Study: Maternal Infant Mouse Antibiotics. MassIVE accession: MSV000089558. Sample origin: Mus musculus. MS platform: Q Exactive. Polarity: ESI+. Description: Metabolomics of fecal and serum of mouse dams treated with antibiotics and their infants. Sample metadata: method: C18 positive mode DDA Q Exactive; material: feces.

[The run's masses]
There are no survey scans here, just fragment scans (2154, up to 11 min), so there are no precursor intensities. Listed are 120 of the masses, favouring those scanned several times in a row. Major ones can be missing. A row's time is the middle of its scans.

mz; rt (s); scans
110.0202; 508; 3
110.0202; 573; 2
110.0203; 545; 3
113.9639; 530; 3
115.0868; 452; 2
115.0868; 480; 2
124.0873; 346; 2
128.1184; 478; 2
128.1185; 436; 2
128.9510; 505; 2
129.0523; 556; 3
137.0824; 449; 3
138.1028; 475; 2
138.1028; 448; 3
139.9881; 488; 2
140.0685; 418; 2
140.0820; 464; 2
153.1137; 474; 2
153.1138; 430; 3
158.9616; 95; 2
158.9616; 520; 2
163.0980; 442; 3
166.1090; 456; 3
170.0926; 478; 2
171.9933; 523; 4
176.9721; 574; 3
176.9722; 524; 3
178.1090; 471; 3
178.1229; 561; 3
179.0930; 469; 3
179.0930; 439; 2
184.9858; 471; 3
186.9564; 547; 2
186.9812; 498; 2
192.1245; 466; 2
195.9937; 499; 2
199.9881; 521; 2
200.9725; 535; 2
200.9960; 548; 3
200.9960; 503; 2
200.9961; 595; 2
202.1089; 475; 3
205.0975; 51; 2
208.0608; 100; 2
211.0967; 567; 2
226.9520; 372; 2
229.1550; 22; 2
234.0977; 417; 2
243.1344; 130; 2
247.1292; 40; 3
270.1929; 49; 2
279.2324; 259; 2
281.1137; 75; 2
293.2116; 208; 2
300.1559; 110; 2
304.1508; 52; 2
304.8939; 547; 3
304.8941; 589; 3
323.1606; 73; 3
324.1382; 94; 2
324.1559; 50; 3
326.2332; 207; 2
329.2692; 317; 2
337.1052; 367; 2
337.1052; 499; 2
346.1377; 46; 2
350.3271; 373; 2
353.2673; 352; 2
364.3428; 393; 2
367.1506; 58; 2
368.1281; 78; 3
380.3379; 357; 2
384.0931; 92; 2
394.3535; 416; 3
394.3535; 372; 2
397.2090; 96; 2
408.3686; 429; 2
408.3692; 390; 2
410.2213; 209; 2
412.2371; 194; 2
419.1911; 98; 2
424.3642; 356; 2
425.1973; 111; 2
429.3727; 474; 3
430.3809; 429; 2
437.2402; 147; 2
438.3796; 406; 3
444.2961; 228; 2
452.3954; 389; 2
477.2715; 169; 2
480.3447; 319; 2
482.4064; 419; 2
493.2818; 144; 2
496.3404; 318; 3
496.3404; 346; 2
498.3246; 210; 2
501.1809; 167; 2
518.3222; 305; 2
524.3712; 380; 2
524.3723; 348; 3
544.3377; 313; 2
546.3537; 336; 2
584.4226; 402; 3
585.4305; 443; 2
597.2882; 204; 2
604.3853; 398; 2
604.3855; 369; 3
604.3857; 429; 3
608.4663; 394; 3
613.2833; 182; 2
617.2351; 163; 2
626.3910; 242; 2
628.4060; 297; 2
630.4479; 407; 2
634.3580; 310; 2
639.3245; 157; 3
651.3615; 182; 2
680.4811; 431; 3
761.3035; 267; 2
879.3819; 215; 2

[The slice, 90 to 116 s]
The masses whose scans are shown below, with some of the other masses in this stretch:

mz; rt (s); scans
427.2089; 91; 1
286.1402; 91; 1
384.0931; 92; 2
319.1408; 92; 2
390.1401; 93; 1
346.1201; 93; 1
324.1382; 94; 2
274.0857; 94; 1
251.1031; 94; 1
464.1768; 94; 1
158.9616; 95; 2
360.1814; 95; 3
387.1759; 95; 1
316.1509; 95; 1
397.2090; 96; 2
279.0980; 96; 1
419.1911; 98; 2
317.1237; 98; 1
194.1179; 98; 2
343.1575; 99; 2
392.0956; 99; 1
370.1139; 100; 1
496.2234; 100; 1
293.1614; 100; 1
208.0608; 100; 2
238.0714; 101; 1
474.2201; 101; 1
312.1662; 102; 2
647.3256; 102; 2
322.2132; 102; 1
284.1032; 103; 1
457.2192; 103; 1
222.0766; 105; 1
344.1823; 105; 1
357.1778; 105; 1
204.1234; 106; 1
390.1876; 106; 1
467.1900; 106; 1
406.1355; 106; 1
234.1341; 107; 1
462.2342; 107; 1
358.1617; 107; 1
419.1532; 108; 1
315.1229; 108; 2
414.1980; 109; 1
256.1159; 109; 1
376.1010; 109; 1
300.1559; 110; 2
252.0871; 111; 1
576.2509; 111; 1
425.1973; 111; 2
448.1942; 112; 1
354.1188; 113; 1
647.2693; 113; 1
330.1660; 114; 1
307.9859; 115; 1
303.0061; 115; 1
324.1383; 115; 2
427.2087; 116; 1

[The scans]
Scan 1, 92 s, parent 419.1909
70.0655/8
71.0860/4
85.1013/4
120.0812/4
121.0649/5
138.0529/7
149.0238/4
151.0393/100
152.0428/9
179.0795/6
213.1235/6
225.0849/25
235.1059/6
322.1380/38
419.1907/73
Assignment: Ion C18H28N4NaO6+, likely [M+Na]+ of C18H28N4O6; structure open. Likely class: Polypeptides.
Fragment ions:
419.1907 precursor
322.1380 C13H21N3NaO5+
235.1059 C10H16N2NaO3+
225.0849 C8H14N2NaO4+
213.1235 C10H17N2O3+
179.0795 C7H12N2NaO2+
151.0393 C8H7O3+
149.0238 C8H5O3+
138.0529 C5H9NNaO2+
121.0649 C8H9O+
120.0812 C8H10N+
85.1013 C6H13+
71.0860 C5H11+
70.0655 C4H8N+

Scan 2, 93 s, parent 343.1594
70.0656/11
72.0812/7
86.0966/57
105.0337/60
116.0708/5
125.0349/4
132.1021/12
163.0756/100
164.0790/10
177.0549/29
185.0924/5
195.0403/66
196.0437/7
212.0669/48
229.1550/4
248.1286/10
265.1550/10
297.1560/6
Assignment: Formula candidates: C12H24N4NaO6+, score 0.14. By mass alone: 132.1021 C6H14NO2+, 116.0708 C5H10NO2+, 86.0966 C5H12N+, 72.0812 C4H10N+, 70.0656 C4H8N+.

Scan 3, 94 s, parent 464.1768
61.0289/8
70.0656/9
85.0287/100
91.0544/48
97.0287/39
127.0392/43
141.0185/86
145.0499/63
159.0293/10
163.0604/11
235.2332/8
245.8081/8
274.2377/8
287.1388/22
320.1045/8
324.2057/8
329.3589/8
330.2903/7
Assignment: Ion C19H30NO12+, likely [M+NH4]+ of C19H26O12; structure open. Likely class: Organooxygen compounds.
Fragment ions:
163.0604 C6H11O5+
159.0293 C6H7O5+
145.0499 C6H9O4+
141.0185 C6H5O4+
127.0392 C6H7O3+
97.0287 C5H5O2+
91.0544 C7H7+
85.0287 C4H5O2+
61.0289 C2H5O2+

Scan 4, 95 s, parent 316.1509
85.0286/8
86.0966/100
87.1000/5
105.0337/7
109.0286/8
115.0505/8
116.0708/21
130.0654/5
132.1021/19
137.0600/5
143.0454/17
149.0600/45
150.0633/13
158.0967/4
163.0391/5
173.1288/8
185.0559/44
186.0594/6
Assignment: Tentative composition C13H22N3O6+.
Fragment ions:
185.0559 C7H9N2O4+
173.1288 C8H17N2O2+
163.0391 C9H7O3+
158.0967 C11H12N+
149.0600 C9H9O2+
143.0454 C5H7N2O3+
137.0600 C8H9O2+
132.1021 C6H14NO2+
130.0654 C9H8N+
116.0708 C5H10NO2+
115.0505 C4H7N2O2+
109.0286 C6H5O2+
105.0337 C7H5O+
86.0966 C5H12N+
85.0286 C4H5O2+

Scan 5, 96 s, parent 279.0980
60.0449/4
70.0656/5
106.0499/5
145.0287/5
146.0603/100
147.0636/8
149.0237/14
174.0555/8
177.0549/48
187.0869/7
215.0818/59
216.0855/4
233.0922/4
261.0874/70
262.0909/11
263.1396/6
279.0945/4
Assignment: Ion C13H15N2O5+, likely [M+H]+ of C13H14N2O5; structure open. Likely class: Carboxylic acids and derivatives.
Fragment ions:
261.0874 C13H13N2O4+
233.0922 C12H13N2O3+
215.0818 C12H11N2O2+
187.0869 C11H11N2O+
177.0549 C10H9O3+
174.0555 C10H8NO2+
149.0237 C8H5O3+
146.0603 C9H8NO+
145.0287 C9H5O2+
106.0499 C3H8NO3+
70.0656 C4H8N+
60.0449 C2H6NO+
Structure candidates for C13H14N2O5 [M+H]+, most likely first:
0.06 O=C(Cc1c[nH]c2cc(O)ccc12)NC(CO)C(=O)O (in silico)
0.04 O=C(Cc1c[nH]c2ccc(O)cc12)NC(CO)C(=O)O (in silico)
0.90 not listed

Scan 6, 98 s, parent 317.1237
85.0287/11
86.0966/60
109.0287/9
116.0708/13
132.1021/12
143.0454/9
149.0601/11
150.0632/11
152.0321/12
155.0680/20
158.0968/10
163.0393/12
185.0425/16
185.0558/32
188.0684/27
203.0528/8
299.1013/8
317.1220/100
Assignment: By mass alone: 158.0968 C11H12N+, 143.0454 C5H7N2O3+, 132.1021 C6H14NO2+, 116.0708 C5H10NO2+, 109.0287 C6H5O2+, 86.0966 C5H12N+, 85.0287 C4H5O2+.

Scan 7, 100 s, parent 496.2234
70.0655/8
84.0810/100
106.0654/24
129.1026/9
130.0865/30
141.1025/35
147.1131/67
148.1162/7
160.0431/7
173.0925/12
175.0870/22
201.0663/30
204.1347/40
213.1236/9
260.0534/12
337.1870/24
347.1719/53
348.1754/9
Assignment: Ion C22H34N5O6S+, likely [M+H]+ of C22H33N5O6S; structure open.
Fragment ions:
347.1719 C17H23N4O4+
337.1870 C16H25N4O4+
260.0534 C17H10NS+
213.1236 C10H17N2O3+
204.1347 C8H18N3O3+
175.0870 C10H11N2O+
173.0925 C7H13N2O3+
160.0431 C6H10NO2S+
147.1131 C6H15N2O2+
141.1025 C7H13N2O+
130.0865 C6H12NO2+
129.1026 C6H13N2O+
106.0654 C7H8N+
84.0810 C5H10N+
70.0655 C4H8N+
Structure candidates for C22H33N5O6S [M+H]+, most likely first:
0.22 CC1(C)SC(C(NC(=O)C(N)c2ccccc2)C(=O)NCCCCC(N)C(=O)O)NC1C(=O)O (in silico)
0.78 not listed

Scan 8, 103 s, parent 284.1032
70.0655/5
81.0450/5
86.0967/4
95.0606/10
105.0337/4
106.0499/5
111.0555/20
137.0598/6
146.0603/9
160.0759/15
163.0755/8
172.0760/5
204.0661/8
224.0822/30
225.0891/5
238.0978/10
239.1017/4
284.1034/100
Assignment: Ion C15H14N3O3+, likely [M+H]+ of C15H13N3O3; structure open. This scan alone may not settle the call.
Fragment ions:
284.1034 precursor
238.0978 C14H12N3O+
225.0891 C13H11N3O+•
224.0822 C13H10N3O+
204.0661 C11H10NO3+
172.0760 C11H10NO+
163.0755 C10H11O2+
160.0759 C10H10NO+
146.0603 C9H8NO+
137.0598 C8H9O2+
111.0555 C5H7N2O+
106.0499 C3H8NO3+
105.0337 C7H5O+
95.0606 C5H7N2+
81.0450 C4H5N2+
70.0655 C4H8N+

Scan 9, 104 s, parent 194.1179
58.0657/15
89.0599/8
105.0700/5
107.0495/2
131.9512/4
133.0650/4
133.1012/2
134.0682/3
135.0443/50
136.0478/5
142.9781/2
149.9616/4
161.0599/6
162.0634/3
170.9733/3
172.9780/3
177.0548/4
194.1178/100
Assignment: Tentative composition C11H16NO2+.
Fragment ions:
194.1178 precursor
135.0443 C8H7O2+
133.1012 C10H13+
133.0650 C9H9O+
107.0495 C7H7O+
105.0700 C8H9+
58.0657 C3H8N+
Structure candidates for C11H16NO2 [M]+, most likely first:
0.36 (3-carboxyphenyl)methyl-trimethylazanium, C[N+](C)(C)Cc1cccc(C(=O)O)c1
0.05 (4-carboxyphenyl)methyl-trimethylazanium, C[N+](C)(C)Cc1ccc(C(=O)O)cc1
0.59 not listed

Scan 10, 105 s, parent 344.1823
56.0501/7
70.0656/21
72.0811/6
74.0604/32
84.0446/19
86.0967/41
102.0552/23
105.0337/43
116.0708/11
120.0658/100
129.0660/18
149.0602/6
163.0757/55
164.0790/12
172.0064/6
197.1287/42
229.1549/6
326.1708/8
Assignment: Composition C15H26N3O6+; not identified further.
Fragment ions:
326.1708 C15H24N3O5+
229.1549 C11H21N2O3+
197.1287 C10H17N2O2+
163.0757 C10H11O2+
149.0602 C9H9O2+
129.0660 C5H9N2O2+
120.0658 C4H10NO3+
116.0708 C5H10NO2+
105.0337 C7H5O+
102.0552 C4H8NO2+
86.0967 C5H12N+
84.0446 C4H6NO+
74.0604 C3H8NO+
72.0811 C4H10N+
70.0656 C4H8N+
56.0501 C3H6N+

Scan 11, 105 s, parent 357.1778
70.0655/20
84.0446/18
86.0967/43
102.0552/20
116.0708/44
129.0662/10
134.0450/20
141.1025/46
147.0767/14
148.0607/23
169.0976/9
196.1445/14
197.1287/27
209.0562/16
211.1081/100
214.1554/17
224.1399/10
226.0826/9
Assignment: Formula candidates: C15H25N4O6+, score 0.28. By mass alone: 169.0976 C8H13N2O2+, 148.0607 C5H10NO4+, 147.0767 C5H11N2O3+, 141.1025 C7H13N2O+, 129.0662 C5H9N2O2+, 116.0708 C5H10NO2+, 102.0552 C4H8NO2+, 86.0967 C5H12N+, 84.0446 C4H6NO+, 70.0655 C4H8N+.

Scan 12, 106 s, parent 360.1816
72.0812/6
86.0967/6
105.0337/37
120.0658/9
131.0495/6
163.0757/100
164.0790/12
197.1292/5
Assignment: Tentatively Di(propylene glycol) dibenzoate, CC(COCC(C)OC(=O)c1ccccc1)OC(=O)c1ccccc1 (C20H22O5, [M+NH4]+). Likely class: Benzene and substituted derivatives.
Fragment ions:
163.0757 C10H11O2+
131.0495 C9H7O+
105.0337 C7H5O+
Structure candidates for C20H22O5 [M+NH4]+, most likely first:
0.60 Di(propylene glycol) dibenzoate, CC(COCC(C)OC(=O)c1ccccc1)OC(=O)c1ccccc1
0.14 2-(2-benzoyloxypropoxy)propyl benzoate, CC(COC(=O)c1ccccc1)OCC(C)OC(=O)c1ccccc1
0.06 2-(1-benzoyloxypropan-2-yloxy)propyl benzoate, CC(COC(=O)c1ccccc1)OC(C)COC(=O)c1ccccc1
0.04 3-(3-benzoyloxypropoxy)propyl benzoate, O=C(OCCCOCCCOC(=O)c1ccccc1)c1ccccc1
0.16 not listed

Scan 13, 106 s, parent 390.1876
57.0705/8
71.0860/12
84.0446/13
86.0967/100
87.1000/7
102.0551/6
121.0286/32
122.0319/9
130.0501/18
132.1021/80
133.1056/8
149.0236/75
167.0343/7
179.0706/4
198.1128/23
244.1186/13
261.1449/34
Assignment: Ion C16H28N3O8+, likely [M+H]+ of C16H27N3O8; structure open. Likely class: Carboxylic acids and derivatives.
Fragment ions:
261.1449 C11H21N2O5+
244.1186 C11H18NO5+
198.1128 C10H16NO3+
179.0706 C10H11O3+
167.0343 C8H7O4+
149.0236 C8H5O3+
132.1021 C6H14NO2+
130.0501 C5H8NO3+
121.0286 C7H5O2+
102.0551 C4H8NO2+
86.0967 C5H12N+
84.0446 C4H6NO+
71.0860 C5H11+
57.0705 C4H9+
Structure candidates for C16H27N3O8 [M+H]+, most likely first:
0.23 CC(C)CC(NC(=O)CCC(N)C(=O)O)C(=O)NC(CCC(=O)O)C(=O)O
0.16 CC(C)CC(NC(=O)CCC(NC(=O)CCC(N)C(=O)O)C(=O)O)C(=O)O (in silico)
0.61 not listed

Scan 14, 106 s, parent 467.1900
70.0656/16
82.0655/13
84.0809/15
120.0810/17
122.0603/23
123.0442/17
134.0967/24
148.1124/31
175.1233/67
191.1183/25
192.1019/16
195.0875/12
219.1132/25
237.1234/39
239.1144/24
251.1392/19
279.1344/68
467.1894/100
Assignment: By mass alone: 148.1124 C10H14N+, 134.0967 C9H12N+, 123.0442 C7H7O2+, 122.0603 C7H8NO+, 120.0810 C8H10N+, 84.0809 C5H10N+, 82.0655 C5H8N+, 70.0656 C4H8N+.

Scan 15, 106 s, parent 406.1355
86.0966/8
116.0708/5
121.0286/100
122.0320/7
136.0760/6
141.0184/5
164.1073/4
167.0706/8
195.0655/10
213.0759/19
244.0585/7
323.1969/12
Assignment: Ion C16H24NO11+, likely [M+NH4]+ of C16H20O11; structure open. Likely class: Organooxygen compounds.
Fragment ions:
213.0759 C10H13O5+
195.0655 C10H11O4+
167.0706 C9H11O3+
164.1073 C10H14NO+
141.0184 C6H5O4+
121.0286 C7H5O2+

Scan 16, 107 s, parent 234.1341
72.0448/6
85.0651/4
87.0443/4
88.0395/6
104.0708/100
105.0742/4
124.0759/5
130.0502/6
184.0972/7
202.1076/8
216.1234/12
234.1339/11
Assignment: Tentatively Methyl pantothenate, COC(=O)CCNC(=O)C(O)C(C)(C)CO (C10H19NO5, [M+H]+). Likely class: Carboxylic acids and derivatives.
Fragment ions:
234.1339 precursor
216.1234 C10H18NO4+
202.1076 C9H16NO4+
184.0972 C9H14NO3+
130.0502 C5H8NO3+
124.0759 C7H10NO+
104.0708 C4H10NO2+
88.0395 C3H6NO2+
87.0443 C4H7O2+
85.0651 C5H9O+
72.0448 C3H6NO+
Structure candidates for C10H19NO5 [M+H]+, most likely first:
0.65 Methyl pantothenate, COC(=O)CCNC(=O)C(O)C(C)(C)CO
0.35 not listed

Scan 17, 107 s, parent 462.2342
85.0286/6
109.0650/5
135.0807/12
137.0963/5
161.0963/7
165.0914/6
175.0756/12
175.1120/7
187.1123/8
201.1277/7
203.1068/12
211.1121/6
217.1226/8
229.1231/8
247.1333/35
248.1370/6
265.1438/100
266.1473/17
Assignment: Ion C21H36NO10+, likely [M+NH4]+ of C21H32O10; structure open. Likely class: Prenol lipids.
Fragment ions:
265.1438 C15H21O4+
247.1333 C15H19O3+
229.1231 C15H17O2+
217.1226 C14H17O2+
211.1121 C15H15O+
203.1068 C13H15O2+
201.1277 C14H17O+
187.1123 C13H15O+
175.1120 C12H15O+
175.0756 C11H11O2+
165.0914 C10H13O2+
161.0963 C11H13O+
137.0963 C9H13O+
135.0807 C9H11O+
109.0650 C7H9O+
85.0286 C4H5O2+
Structure candidates for C21H32O10 [M+NH4]+, most likely first:
0.28 dihydrophaseic acid 4-O-glucoside, CC(C=CC1(O)C2(C)COC1(C)CC(OC1OC(CO)C(O)C(O)C1O)C2)=CC(=O)O
0.05 CC1C2(OC3OC(CO)C(O)C(O)C3O)CC34CC(=O)OC3(CC(O)C4C)C1(C)CO2
0.67 not listed

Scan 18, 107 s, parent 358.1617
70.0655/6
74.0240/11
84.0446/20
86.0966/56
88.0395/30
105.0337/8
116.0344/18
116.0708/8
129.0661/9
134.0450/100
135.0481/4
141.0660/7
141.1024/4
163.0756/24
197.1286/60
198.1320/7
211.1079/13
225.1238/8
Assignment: Ion C15H24N3O7+, likely [M+H]+ of C15H23N3O7; structure open.
Fragment ions:
225.1238 C11H17N2O3+
211.1079 C10H15N2O3+
197.1286 C10H17N2O2+
163.0756 C10H11O2+
141.1024 C7H13N2O+
141.0660 C6H9N2O2+
134.0450 C4H8NO4+
129.0661 C5H9N2O2+
116.0708 C5H10NO2+
116.0344 C4H6NO3+
105.0337 C7H5O+
88.0395 C3H6NO2+
86.0966 C5H12N+
84.0446 C4H6NO+
74.0240 C2H4NO2+
70.0655 C4H8N+

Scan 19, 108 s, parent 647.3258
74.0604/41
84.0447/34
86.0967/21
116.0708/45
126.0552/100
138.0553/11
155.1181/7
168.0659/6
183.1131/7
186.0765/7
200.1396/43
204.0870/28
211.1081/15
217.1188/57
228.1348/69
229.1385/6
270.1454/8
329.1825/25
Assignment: Ion C27H47N6O12+, likely [M+H]+ of C27H46N6O12; structure open. Likely class: Carboxylic acids and derivatives.
Fragment ions:
329.1825 C14H25N4O5+
270.1454 C12H20N3O4+
228.1348 C10H18N3O3+
217.1188 C9H17N2O4+
211.1081 C10H15N2O3+
204.0870 C8H14NO5+
200.1396 C9H18N3O2+
186.0765 C8H12NO4+
183.1131 C9H15N2O2+
168.0659 C8H10NO3+
155.1181 C8H15N2O+
138.0553 C7H8NO2+
126.0552 C6H8NO2+
116.0708 C5H10NO2+
86.0967 C5H12N+
84.0447 C4H6NO+
74.0604 C3H8NO+
Structure candidates for C27H46N6O12 [M+H]+, most likely first:
0.09 CC(=O)NC1C(NC(=O)CC(N)C(=O)NC(CC(C)C)C(=O)NC(C(=O)N2CCCC2C(=O)O)C(C)O)OC(CO)C(O)C1O (in silico)
0.03 CC(=O)NC1C(OC(C)C(NC(=O)C(CC(C)C)NC(=O)C(N)CC(N)=O)C(=O)N2CCCC2C(=O)O)OC(CO)C(O)C1O (in silico)
0.88 not listed

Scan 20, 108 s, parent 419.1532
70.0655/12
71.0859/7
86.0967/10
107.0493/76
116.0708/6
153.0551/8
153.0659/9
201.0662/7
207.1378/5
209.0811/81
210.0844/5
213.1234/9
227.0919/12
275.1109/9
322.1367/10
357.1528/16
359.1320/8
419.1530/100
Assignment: Formula candidates: C14H23N6O9+, score 0.23. By mass alone: 153.0659 C7H9N2O2+, 153.0551 C8H9O3+, 116.0708 C5H10NO2+, 107.0493 C7H7O+, 86.0967 C5H12N+, 71.0859 C5H11+, 70.0655 C4H8N+.

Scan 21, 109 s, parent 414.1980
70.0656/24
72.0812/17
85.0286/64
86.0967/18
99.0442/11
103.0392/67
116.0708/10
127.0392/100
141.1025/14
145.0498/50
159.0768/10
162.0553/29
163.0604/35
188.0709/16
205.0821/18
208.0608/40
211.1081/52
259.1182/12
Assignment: Composition C16H32NO11+; not identified further.
Fragment ions:
208.0608 C10H10NO4+
188.0709 C11H10NO2+
163.0604 C6H11O5+
162.0553 C9H8NO2+
145.0498 C6H9O4+
127.0392 C6H7O3+
103.0392 C4H7O3+
99.0442 C5H7O2+
85.0286 C4H5O2+

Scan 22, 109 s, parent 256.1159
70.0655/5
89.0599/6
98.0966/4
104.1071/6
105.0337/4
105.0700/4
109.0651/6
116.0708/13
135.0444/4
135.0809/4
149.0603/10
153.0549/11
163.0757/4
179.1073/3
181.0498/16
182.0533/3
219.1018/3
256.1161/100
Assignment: Appears at about the same time as scan 16, and together they fit one molecule, C10H19NO5, as [M+H]+ there and [M+Na]+ here. The ion is then C10H19NNaO5+.
Fragment ions:
256.1161 precursor
163.0757 C10H11O2+
153.0549 C8H9O3+
149.0603 C9H9O2+
135.0809 C9H11O+
135.0444 C8H7O2+
116.0708 C5H10NO2+
109.0651 C7H9O+
105.0700 C8H9+
105.0337 C7H5O+
104.1071 C5H14NO+
98.0966 C6H12N+
89.0599 C4H9O2+
70.0655 C4H8N+

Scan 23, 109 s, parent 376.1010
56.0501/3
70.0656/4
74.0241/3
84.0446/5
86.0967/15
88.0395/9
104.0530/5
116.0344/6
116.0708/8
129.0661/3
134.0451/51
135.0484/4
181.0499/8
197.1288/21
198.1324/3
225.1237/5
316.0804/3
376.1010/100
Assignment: Tentative composition C16H19NNaO8+. This ion alone may not settle the call.
Fragment ions:
376.1010 precursor
316.0804 C14H15NNaO6+
181.0499 C9H9O4+
134.0451 C4H8NO4+
116.0708 C5H10NO2+
116.0344 C4H6NO3+
88.0395 C3H6NO2+
86.0967 C5H12N+
84.0446 C4H6NO+
74.0241 C2H4NO2+
70.0656 C4H8N+
56.0501 C3H6N+

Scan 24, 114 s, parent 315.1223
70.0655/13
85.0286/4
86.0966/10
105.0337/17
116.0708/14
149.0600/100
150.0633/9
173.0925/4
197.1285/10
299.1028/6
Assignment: By mass alone: 116.0708 C5H10NO2+, 86.0966 C5H12N+, 70.0655 C4H8N+.

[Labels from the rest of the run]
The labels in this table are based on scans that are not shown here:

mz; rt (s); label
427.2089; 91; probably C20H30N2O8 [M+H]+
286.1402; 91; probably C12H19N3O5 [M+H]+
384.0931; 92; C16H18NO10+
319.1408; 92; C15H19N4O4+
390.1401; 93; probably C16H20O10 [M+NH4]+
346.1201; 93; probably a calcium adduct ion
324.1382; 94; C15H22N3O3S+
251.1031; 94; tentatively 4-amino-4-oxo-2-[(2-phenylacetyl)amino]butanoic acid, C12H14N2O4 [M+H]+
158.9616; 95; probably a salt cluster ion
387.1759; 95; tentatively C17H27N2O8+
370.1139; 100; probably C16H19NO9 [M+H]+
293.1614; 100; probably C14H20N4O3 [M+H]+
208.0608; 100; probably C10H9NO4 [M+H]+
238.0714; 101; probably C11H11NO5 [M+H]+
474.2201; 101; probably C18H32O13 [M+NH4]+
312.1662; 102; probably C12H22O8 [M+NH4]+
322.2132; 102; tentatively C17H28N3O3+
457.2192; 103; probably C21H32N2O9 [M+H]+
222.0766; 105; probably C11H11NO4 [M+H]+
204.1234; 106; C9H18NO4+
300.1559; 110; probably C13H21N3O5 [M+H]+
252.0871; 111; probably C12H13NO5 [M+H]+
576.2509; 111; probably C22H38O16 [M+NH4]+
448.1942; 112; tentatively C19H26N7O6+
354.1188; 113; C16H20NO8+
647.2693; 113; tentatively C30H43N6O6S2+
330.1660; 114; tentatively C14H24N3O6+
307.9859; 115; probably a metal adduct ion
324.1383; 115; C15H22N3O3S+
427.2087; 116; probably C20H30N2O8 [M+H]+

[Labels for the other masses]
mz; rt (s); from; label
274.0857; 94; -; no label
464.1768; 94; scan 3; probably C19H26O12 [M+NH4]+
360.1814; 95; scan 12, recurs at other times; tentatively Di(propylene glycol) dibenzoate, C20H22O5 [M+NH4]+, usually a lab contaminant (perhaps background, or a peak's tail)
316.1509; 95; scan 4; tentatively C13H22N3O6+
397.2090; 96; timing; probably [M+H]+ of the molecule that gives 419.1911 (C18H28N4O6)
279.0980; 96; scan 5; probably C13H14N2O5 [M+H]+
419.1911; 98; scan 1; probably C18H28N4O6 [M+Na]+
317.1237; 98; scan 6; no label
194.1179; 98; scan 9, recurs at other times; tentatively C11H16NO2+ (perhaps background, or a peak's tail)
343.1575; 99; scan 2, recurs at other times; no label (perhaps background, or a peak's tail)
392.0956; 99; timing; probably [M+Na]+ of the molecule that gives 370.1139 (C16H19NO9)
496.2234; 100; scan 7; probably C22H33N5O6S [M+H]+
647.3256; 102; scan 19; probably C27H46N6O12 [M+H]+
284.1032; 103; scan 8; probably C15H13N3O3 [M+H]+
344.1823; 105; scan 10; C15H26N3O6+
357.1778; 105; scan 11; no label
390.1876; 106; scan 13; probably C16H27N3O8 [M+H]+
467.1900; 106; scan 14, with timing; probably [M+Na]+ of the molecule that gives 462.2342 (C21H32O10)
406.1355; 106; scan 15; probably C16H20O11 [M+NH4]+
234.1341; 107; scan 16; tentatively Methyl pantothenate, C10H19NO5 [M+H]+
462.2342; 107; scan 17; probably C21H32O10 [M+NH4]+
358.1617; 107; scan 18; probably C15H23N3O7 [M+H]+
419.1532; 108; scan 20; no label
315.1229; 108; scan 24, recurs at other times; no label (perhaps background, or a peak's tail)
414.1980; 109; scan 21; C16H32NO11+
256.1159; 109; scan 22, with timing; probably [M+Na]+ of the molecule that gives 234.1341 (tentatively Methyl pantothenate)
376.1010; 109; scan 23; tentatively C16H19NNaO8+
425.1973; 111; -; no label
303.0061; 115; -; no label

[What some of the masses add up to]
- At 98 s, 2 masses probably come from one molecule, C18H28N4O6: 419.1911 [M+Na]+ and 397.2090 [M+H]+.
- At 100 s, 2 masses probably come from one molecule, C16H19NO9: 370.1139 [M+H]+ and 392.0956 [M+Na]+.
- At 107 s, 2 masses probably come from one molecule, tentatively Methyl pantothenate (C10H19NO5): 234.1341 [M+H]+ and 256.1159 [M+Na]+.
- At 107 s, 2 masses probably come from one molecule, C21H32O10: 462.2342 [M+NH4]+ and 467.1900 [M+Na]+.